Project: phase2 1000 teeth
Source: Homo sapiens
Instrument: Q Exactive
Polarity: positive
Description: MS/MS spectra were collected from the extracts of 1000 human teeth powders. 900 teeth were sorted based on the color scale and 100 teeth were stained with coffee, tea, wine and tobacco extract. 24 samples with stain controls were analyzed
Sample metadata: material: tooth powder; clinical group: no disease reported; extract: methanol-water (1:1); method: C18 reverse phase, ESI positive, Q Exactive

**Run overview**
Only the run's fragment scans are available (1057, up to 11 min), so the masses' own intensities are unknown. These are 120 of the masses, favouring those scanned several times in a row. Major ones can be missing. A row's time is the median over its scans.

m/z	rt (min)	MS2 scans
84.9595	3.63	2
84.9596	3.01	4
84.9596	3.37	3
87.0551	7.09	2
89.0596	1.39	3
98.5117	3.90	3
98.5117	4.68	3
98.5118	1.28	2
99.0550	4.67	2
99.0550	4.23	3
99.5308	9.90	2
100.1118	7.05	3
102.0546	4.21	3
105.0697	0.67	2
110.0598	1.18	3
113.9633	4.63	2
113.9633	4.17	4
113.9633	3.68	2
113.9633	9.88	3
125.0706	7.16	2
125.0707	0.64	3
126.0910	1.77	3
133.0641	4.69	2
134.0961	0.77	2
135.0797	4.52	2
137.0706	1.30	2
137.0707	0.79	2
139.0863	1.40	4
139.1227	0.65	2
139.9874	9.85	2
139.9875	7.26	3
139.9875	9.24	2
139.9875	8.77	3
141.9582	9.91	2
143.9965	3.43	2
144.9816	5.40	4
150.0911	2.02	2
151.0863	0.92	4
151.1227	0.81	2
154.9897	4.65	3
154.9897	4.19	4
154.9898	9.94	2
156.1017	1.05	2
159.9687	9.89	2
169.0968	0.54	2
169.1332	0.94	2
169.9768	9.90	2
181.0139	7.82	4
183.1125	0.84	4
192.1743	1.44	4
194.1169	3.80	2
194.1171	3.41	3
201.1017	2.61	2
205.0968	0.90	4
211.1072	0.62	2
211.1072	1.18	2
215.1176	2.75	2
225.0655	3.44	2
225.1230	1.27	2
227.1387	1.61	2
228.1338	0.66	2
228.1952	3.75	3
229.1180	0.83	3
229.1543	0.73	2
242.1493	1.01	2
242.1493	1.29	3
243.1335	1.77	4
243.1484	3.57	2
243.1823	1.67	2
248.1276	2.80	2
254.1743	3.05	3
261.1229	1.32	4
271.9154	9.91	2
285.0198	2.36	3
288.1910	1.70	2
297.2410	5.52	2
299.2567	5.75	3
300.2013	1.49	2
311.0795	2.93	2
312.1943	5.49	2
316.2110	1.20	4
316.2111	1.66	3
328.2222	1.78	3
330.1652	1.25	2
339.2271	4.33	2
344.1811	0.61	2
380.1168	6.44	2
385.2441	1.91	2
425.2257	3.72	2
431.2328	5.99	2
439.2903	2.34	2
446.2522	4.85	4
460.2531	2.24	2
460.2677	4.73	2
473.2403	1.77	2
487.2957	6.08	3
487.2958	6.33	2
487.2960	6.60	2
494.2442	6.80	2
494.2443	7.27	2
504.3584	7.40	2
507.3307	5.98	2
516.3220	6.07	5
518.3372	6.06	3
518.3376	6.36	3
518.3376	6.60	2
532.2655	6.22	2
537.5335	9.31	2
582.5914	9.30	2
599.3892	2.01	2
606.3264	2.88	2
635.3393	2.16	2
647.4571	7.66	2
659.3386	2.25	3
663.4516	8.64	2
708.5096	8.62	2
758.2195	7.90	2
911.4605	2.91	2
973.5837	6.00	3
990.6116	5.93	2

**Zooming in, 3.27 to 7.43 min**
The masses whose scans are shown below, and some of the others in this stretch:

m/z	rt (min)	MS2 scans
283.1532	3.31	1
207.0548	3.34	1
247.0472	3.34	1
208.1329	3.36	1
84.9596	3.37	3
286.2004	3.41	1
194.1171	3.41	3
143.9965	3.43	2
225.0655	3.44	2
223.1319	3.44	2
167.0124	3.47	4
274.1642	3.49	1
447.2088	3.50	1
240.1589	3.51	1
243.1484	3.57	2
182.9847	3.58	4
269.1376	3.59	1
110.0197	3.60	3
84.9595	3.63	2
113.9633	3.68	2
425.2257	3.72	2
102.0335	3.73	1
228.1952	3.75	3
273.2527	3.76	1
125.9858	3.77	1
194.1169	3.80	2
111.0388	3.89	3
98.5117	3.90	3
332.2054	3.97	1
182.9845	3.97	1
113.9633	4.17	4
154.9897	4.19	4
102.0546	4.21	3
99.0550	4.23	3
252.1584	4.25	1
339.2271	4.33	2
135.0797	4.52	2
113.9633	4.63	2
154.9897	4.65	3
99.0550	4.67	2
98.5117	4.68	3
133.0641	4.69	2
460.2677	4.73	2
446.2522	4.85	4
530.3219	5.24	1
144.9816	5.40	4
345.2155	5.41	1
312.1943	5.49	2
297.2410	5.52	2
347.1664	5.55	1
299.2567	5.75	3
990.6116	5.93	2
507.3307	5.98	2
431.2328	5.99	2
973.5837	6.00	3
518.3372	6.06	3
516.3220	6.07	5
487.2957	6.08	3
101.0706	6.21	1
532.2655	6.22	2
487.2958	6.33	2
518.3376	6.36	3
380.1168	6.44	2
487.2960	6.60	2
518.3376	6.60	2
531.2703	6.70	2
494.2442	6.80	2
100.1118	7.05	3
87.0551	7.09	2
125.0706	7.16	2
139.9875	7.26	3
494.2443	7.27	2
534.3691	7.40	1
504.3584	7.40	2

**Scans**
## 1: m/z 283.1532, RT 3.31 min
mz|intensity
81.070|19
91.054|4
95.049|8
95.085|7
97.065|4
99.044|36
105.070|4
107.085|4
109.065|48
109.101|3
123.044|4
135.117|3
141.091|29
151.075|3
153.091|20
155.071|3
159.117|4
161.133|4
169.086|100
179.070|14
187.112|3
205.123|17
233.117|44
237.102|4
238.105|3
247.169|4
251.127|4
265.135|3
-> Ranked ion formulas (unconfirmed): C15H23O5+, score 0.77. Assuming C15H23O5+: fragments: 233.117 C14H17O3+, 179.070 C10H11O3+, 169.086 C9H13O3+, 159.117 C12H15+, 153.091 C9H13O2+, 141.091 C8H13O2+, 109.065 C7H9O+, 107.085 C8H11+, 99.044 C5H7O2+, 97.065 C6H9O+, 95.085 C7H11+, 95.049 C6H7O+, 91.054 C7H7+, 81.070 C6H9+. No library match.

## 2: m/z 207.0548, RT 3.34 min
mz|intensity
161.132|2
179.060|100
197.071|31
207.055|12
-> [M+H-H2O]+ of C13H8N2O2, probably phenazine-1-carboxylic acid, O=C(O)c1cccc2nc3ccccc3nc12. (p = 0.88).
Chance of each structure for C13H8N2O2 [M+H-H2O]+:
- 0.88 phenazine-1-carboxylic acid, O=C(O)c1cccc2nc3ccccc3nc12
- 0.12 not listed
Peak assignments:
- 179.060: C12H7N2+ (loss of CO)
- 207.055: C13H7N2O+ precursor

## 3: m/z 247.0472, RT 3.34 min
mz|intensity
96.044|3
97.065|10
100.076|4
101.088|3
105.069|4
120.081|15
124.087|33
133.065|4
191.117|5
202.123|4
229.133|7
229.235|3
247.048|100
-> The ion is C13H8N2NaO2+. Another ion of the same compound would help confirm this.

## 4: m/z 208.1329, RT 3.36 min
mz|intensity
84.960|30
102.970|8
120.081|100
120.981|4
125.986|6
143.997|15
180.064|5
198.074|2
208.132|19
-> Ion formula probably C12H18NO2+. (p = 0.81).
Peak assignments:
- 120.081: C8H10N+ (loss of C4H8O2)
- 208.132: C12H18NO2+ precursor

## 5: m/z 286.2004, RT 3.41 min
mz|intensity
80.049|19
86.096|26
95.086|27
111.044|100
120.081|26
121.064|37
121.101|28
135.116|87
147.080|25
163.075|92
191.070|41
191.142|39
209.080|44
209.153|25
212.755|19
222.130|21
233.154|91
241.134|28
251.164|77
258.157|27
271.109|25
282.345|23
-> Ion formula probably C15H28NO4+. (p = 0.79).
Peak assignments:
- 80.049: C5H6N+
- 86.096: C5H12N+
- 95.086: C7H11+
- 111.044: C6H7O2+
- 120.081: C8H10N+
- 121.064: C8H9O+
- 121.101: C9H13+
- 135.116: C10H15+
- 147.080: C10H11O+
- 191.142: C13H19O+
- 209.153: C13H21O2+ (loss of C2H7NO2)
- 233.154: C15H21O2+ (loss of 2 H2O + NH3)
- 251.164: C15H23O3+ (loss of H2O + NH3)

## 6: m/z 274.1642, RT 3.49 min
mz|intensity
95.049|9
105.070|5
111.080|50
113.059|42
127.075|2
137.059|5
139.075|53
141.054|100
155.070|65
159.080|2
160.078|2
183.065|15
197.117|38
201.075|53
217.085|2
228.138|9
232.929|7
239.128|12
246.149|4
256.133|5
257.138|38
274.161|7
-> Likely formula C13H20O5 ([M+NH4]+, ion C13H24NO5+). (p = 0.92).
Peak assignments:
- 95.049: C6H7O+
- 105.070: C8H9+
- 111.080: C7H11O+
- 113.059: C6H9O2+
- 137.059: C8H9O2+
- 139.075: C8H11O2+
- 141.054: C7H9O3+
- 155.070: C8H11O3+
- 197.117: C11H17O3+ (loss of C2H7NO2)
- 201.075: C9H13O5+ (loss of C4H11N)
- 239.128: C13H19O4+ (loss of H2O + NH3)
- 257.138: C13H21O5+ (loss of NH3)
- 274.161: C13H24NO5+ precursor

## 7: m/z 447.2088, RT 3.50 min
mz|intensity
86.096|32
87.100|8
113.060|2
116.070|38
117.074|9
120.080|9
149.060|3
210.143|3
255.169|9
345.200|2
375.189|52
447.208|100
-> Likely formula C21H32N2O7 ([M+Na]+, ion C21H32N2NaO7+). Another ion of the same compound would help confirm this. (p = 0.83).
Peak assignments:
- 86.096: C5H12N+
- 116.070: C5H10NO2+
- 120.080: C8H10N+
- 149.060: C9H9O2+
- 255.169: C13H23N2O3+
- 375.189: C18H28N2NaO5+ (loss of C3H4O2)
- 447.208: C21H32N2NaO7+ precursor

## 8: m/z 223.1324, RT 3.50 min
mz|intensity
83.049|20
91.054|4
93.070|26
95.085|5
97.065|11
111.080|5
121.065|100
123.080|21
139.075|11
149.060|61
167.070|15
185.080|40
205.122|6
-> Likely formula C13H18O3 ([M+H]+, ion C13H19O3+). (p = 0.86).
Chance of each structure for C13H18O3 [M+H]+:
- 0.11 CC(C)=CC(=O)CCCCC1C=CC(=O)O1 (in silico)
- 0.89 not listed
Peak assignments:
- 83.049: C5H7O+
- 93.070: C7H9+
- 95.085: C7H11+
- 97.065: C6H9O+
- 111.080: C7H11O+
- 121.065: C8H9O+
- 123.080: C8H11O+
- 139.075: C8H11O2+ (loss of C5H8O)
- 149.060: C9H9O2+ (loss of C4H10O)
- 167.070: C9H11O3+ (loss of C4H8)
- 205.122: C13H17O2+ (loss of H2O)

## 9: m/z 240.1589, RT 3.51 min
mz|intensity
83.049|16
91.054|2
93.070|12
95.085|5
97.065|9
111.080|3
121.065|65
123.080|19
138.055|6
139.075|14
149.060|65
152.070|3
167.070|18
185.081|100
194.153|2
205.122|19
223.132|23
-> Elutes with scan 8, and the two masses fit one molecule, C13H18O3, as [M+H]+ there and [M+NH4]+ here. That would make the ion C13H22NO3+.
Peak assignments:
- 83.049: C5H7O+
- 93.070: C7H9+
- 95.085: C7H11+
- 97.065: C6H9O+
- 121.065: C8H9O+
- 123.080: C8H11O+
- 138.055: C7H8NO2+
- 139.075: C8H11O2+
- 167.070: C9H11O3+ (loss of C4H11N)
- 205.122: C13H17O2+ (loss of H2O + NH3)
- 223.132: C13H19O3+ (loss of NH3)

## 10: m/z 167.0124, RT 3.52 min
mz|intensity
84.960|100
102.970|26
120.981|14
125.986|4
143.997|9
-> Likely inorganic or metal-containing ion. (p = 0.80)

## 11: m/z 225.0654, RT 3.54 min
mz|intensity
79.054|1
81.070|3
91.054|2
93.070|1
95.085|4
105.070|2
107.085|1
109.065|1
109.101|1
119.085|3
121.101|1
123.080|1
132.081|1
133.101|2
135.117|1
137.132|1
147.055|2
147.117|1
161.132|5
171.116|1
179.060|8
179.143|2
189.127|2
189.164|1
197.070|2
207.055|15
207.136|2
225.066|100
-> Tentatively phenazine-1-carboxylic acid, O=C(O)c1cccc2nc3ccccc3nc12 (C13H8N2O2, [M+H]+).

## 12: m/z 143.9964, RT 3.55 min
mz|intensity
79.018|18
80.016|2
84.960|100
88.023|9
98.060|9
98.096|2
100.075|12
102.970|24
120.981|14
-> Reads as calcium adduct ion (CaC3H6NO3+). (p = 0.58)

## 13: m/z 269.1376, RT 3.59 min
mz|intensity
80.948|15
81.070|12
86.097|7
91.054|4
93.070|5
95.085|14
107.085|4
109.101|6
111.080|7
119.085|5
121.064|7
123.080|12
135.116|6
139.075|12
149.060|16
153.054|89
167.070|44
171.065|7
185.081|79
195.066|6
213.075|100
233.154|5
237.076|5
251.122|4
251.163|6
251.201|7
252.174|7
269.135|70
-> Mass differences fit C4H8 to 213.075, C6H10O4 to 123.080. Ranked ion formulas (unconfirmed): C14H21O5+, score 0.72. Assuming C14H21O5+: assigned product ions: 213.075 C10H13O5+, 195.066 C10H11O4+, 185.081 C9H13O4+, 171.065 C8H11O4+, 167.070 C9H11O3+, 153.054 C8H9O3+, 149.060 C9H9O2+, 139.075 C8H11O2+, 135.116 C10H15+, 123.080 C8H11O+, 121.064 C8H9O+, 119.085 C9H11+, 111.080 C7H11O+, 109.101 C8H13+, 95.085 C7H11+, 93.070 C7H9+, 91.054 C7H7+, 81.070 C6H9+. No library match.

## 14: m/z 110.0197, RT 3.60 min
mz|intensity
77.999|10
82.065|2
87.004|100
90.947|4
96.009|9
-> Likely inorganic or metal-containing ion. (p = 0.92)

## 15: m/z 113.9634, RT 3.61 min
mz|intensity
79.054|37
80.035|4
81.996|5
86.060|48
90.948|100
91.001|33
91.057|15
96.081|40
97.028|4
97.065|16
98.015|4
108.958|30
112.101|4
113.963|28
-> No formula scored well. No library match.

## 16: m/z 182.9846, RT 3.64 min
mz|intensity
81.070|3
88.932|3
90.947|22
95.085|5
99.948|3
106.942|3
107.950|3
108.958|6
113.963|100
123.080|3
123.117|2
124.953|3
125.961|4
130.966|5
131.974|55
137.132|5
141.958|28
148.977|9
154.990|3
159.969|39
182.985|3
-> Likely inorganic or metal-containing ion. (p = 0.80)

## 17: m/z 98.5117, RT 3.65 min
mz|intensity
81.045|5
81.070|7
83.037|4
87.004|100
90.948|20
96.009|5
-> No formula scored well. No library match.

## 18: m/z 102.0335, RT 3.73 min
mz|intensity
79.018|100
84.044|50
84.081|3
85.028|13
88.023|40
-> Ion formula probably C7H4N+. Another ion of the same compound would help confirm this. Much of the strong signal is not assigned to this ion.

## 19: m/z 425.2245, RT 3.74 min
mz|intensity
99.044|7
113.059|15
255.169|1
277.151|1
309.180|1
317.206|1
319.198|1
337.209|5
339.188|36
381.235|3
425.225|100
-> Likely formula C19H34N2O7 ([M+Na]+, ion C19H34N2NaO7+). (p = 0.87).
Chance of each structure for C19H34N2O7 [M+Na]+:
- 0.11 C=C(C)C(=O)OCCOC(=O)NCC(C)(C)CC(C)CCNC(=O)OCCO
- 0.09 C=C(C)C(=O)OCCOC(=O)NCCC(C)CC(C)(C)CNC(=O)OCCO
- 0.07 C=C(C)C(=O)OCCOC(=O)NCC(C)CC(C)(C)CCNC(=O)OCCO (in silico)
- 0.06 C=C(C)C(=O)OCCOC(=O)NCCC(C)(C)CC(C)CNC(=O)OCCO (in silico)
- 0.67 not listed
Peak assignments:
- 99.044: C5H7O2+
- 113.059: C6H9O2+
- 337.209: C16H30N2NaO4+ (loss of C3H4O3)
- 339.188: C15H28N2NaO5+ (loss of C4H6O2)
- 381.235: C18H34N2NaO5+ (loss of CO2)
- 425.225: C19H34N2NaO7+ precursor

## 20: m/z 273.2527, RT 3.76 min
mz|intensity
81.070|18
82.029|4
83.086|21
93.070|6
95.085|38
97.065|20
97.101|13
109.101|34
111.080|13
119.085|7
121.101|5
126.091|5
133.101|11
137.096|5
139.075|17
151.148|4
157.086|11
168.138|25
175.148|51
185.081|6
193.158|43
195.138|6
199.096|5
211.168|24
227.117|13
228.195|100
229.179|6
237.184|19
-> Mass differences fit C2H7N to 228.195. Low-mass fragments fit 97.101 C7H13+, 83.086 C6H11+. No formula scored well. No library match.

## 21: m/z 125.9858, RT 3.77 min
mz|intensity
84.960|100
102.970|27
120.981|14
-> Reads as calcium adduct ion (CaC3H4NO2+). (p = 0.65)

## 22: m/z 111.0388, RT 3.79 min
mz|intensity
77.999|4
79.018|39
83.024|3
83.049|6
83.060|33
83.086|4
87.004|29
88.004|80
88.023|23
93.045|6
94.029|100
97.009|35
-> No formula scored well. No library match.

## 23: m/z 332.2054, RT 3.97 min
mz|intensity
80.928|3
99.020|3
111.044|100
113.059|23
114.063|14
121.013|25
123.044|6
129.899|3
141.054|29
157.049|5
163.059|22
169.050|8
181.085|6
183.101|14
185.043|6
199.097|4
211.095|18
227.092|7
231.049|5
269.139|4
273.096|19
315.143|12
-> Ion formula probably C16H30NO6+. (p = 0.76).
Peak assignments:
- 111.044: C6H7O2+
- 113.059: C6H9O2+
- 121.013: C3H5O5+
- 123.044: C7H7O2+
- 141.054: C7H9O3+
- 157.049: C7H9O4+
- 163.059: C6H11O5+
- 169.050: C8H9O4+
- 181.085: C10H13O3+
- 183.101: C10H15O3+
- 199.097: C10H15O4+

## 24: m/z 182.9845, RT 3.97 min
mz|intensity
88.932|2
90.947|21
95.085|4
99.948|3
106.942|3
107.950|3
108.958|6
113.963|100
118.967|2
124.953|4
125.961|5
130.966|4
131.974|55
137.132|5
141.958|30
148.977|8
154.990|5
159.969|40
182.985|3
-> Reads as iron adduct ion (FeC5H7N2O2+). (p = 0.91)

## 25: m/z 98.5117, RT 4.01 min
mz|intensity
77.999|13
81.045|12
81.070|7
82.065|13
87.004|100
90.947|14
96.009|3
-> No formula scored well. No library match.

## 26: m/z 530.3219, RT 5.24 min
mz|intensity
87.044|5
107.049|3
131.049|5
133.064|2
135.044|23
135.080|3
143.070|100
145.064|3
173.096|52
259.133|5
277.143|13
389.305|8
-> The ion is C27H49NO7P+. (p = 0.98). Class: Glycerophospholipids. This scan alone may not settle the call.
Peak assignments:
- 87.044: C4H7O2+
- 131.049: C9H7O+
- 135.044: C8H7O2+
- 143.070: C7H11O3+
- 173.096: C12H13O+
- 259.133: C16H19O3+
- 277.143: C16H21O4+
- 389.305: C25H41O3+

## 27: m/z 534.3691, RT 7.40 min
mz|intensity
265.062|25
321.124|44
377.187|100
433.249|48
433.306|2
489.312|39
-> Level 4: C31H52NO4P | [M+H]+.
Peak assignments:
- 265.062: C13H14O4P+
- 321.124: C17H22O4P+
- 377.187: C21H30O4P+
- 433.249: C25H38O4P+
- 489.312: C29H46O4P+ (loss of C2H7N)

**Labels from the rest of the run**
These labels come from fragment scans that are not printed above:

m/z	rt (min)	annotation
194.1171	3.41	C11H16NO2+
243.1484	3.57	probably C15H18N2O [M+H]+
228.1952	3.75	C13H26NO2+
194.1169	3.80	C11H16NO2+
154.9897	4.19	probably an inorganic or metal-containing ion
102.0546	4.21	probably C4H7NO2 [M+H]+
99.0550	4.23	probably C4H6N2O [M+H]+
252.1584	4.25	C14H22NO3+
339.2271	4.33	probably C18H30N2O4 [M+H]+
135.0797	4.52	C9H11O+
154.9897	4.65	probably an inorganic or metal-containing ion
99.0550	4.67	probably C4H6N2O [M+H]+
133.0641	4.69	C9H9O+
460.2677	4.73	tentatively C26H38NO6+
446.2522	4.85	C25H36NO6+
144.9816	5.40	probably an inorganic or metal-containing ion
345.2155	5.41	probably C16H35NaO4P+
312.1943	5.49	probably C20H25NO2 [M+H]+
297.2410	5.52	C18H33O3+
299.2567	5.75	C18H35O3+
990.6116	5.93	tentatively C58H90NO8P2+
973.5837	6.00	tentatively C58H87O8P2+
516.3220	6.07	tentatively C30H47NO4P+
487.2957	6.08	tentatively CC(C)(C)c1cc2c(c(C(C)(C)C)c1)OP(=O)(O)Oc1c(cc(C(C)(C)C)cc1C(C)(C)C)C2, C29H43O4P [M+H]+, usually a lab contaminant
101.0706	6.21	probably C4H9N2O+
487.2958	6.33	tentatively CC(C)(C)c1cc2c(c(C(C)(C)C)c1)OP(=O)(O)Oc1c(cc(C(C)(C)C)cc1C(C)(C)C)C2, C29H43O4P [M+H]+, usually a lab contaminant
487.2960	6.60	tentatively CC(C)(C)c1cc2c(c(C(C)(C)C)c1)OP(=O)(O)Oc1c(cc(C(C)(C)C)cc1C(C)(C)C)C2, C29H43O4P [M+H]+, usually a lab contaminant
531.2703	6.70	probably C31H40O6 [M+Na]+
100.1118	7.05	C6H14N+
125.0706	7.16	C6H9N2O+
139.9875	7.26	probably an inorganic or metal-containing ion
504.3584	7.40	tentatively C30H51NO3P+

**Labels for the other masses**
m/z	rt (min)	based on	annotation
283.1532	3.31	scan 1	not assigned
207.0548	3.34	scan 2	likely phenazine-1-carboxylic acid, C13H8N2O2 [M+H-H2O]+
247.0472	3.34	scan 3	probably C13H8N2NaO2+
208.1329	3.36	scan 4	tentatively C12H18NO2+
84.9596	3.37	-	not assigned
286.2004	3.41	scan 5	tentatively C15H28NO4+
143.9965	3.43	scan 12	probably a calcium adduct ion
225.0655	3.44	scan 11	tentatively phenazine-1-carboxylic acid, C13H8N2O2 [M+H]+
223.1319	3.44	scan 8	probably C13H18O3 [M+H]+
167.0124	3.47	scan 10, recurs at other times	probably an inorganic or metal-containing ion (perhaps background, or a peak's tail)
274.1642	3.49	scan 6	probably C13H20O5 [M+NH4]+
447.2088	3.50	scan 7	probably C21H32N2O7 [M+Na]+
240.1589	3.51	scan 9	tentatively C13H22NO3+
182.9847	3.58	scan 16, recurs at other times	probably an inorganic or metal-containing ion (perhaps background, or a peak's tail)
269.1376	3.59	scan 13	not assigned
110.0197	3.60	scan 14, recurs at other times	probably an inorganic or metal-containing ion (perhaps background, or a peak's tail)
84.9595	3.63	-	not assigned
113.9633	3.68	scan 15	not assigned
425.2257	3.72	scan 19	probably C19H34N2O7 [M+Na]+
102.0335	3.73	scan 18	tentatively C7H4N+ (the spectrum may be mixed)
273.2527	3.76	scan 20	not assigned
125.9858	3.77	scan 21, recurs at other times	probably a calcium adduct ion (perhaps background, or a peak's tail)
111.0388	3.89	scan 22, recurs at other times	not assigned (perhaps background, or a peak's tail)
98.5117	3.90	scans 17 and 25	not assigned
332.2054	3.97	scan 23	tentatively C16H30NO6+
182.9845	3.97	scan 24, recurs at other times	probably an iron adduct ion (perhaps background, or a peak's tail)
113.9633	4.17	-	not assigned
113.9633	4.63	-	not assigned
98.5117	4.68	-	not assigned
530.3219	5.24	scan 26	probably C27H49NO7P+
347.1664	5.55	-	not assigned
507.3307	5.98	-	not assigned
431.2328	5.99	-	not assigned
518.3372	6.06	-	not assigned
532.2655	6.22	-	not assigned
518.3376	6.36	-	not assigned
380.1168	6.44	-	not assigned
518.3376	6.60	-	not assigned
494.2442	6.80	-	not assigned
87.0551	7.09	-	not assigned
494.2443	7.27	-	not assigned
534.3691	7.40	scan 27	probably C31H52NO4P [M+H]+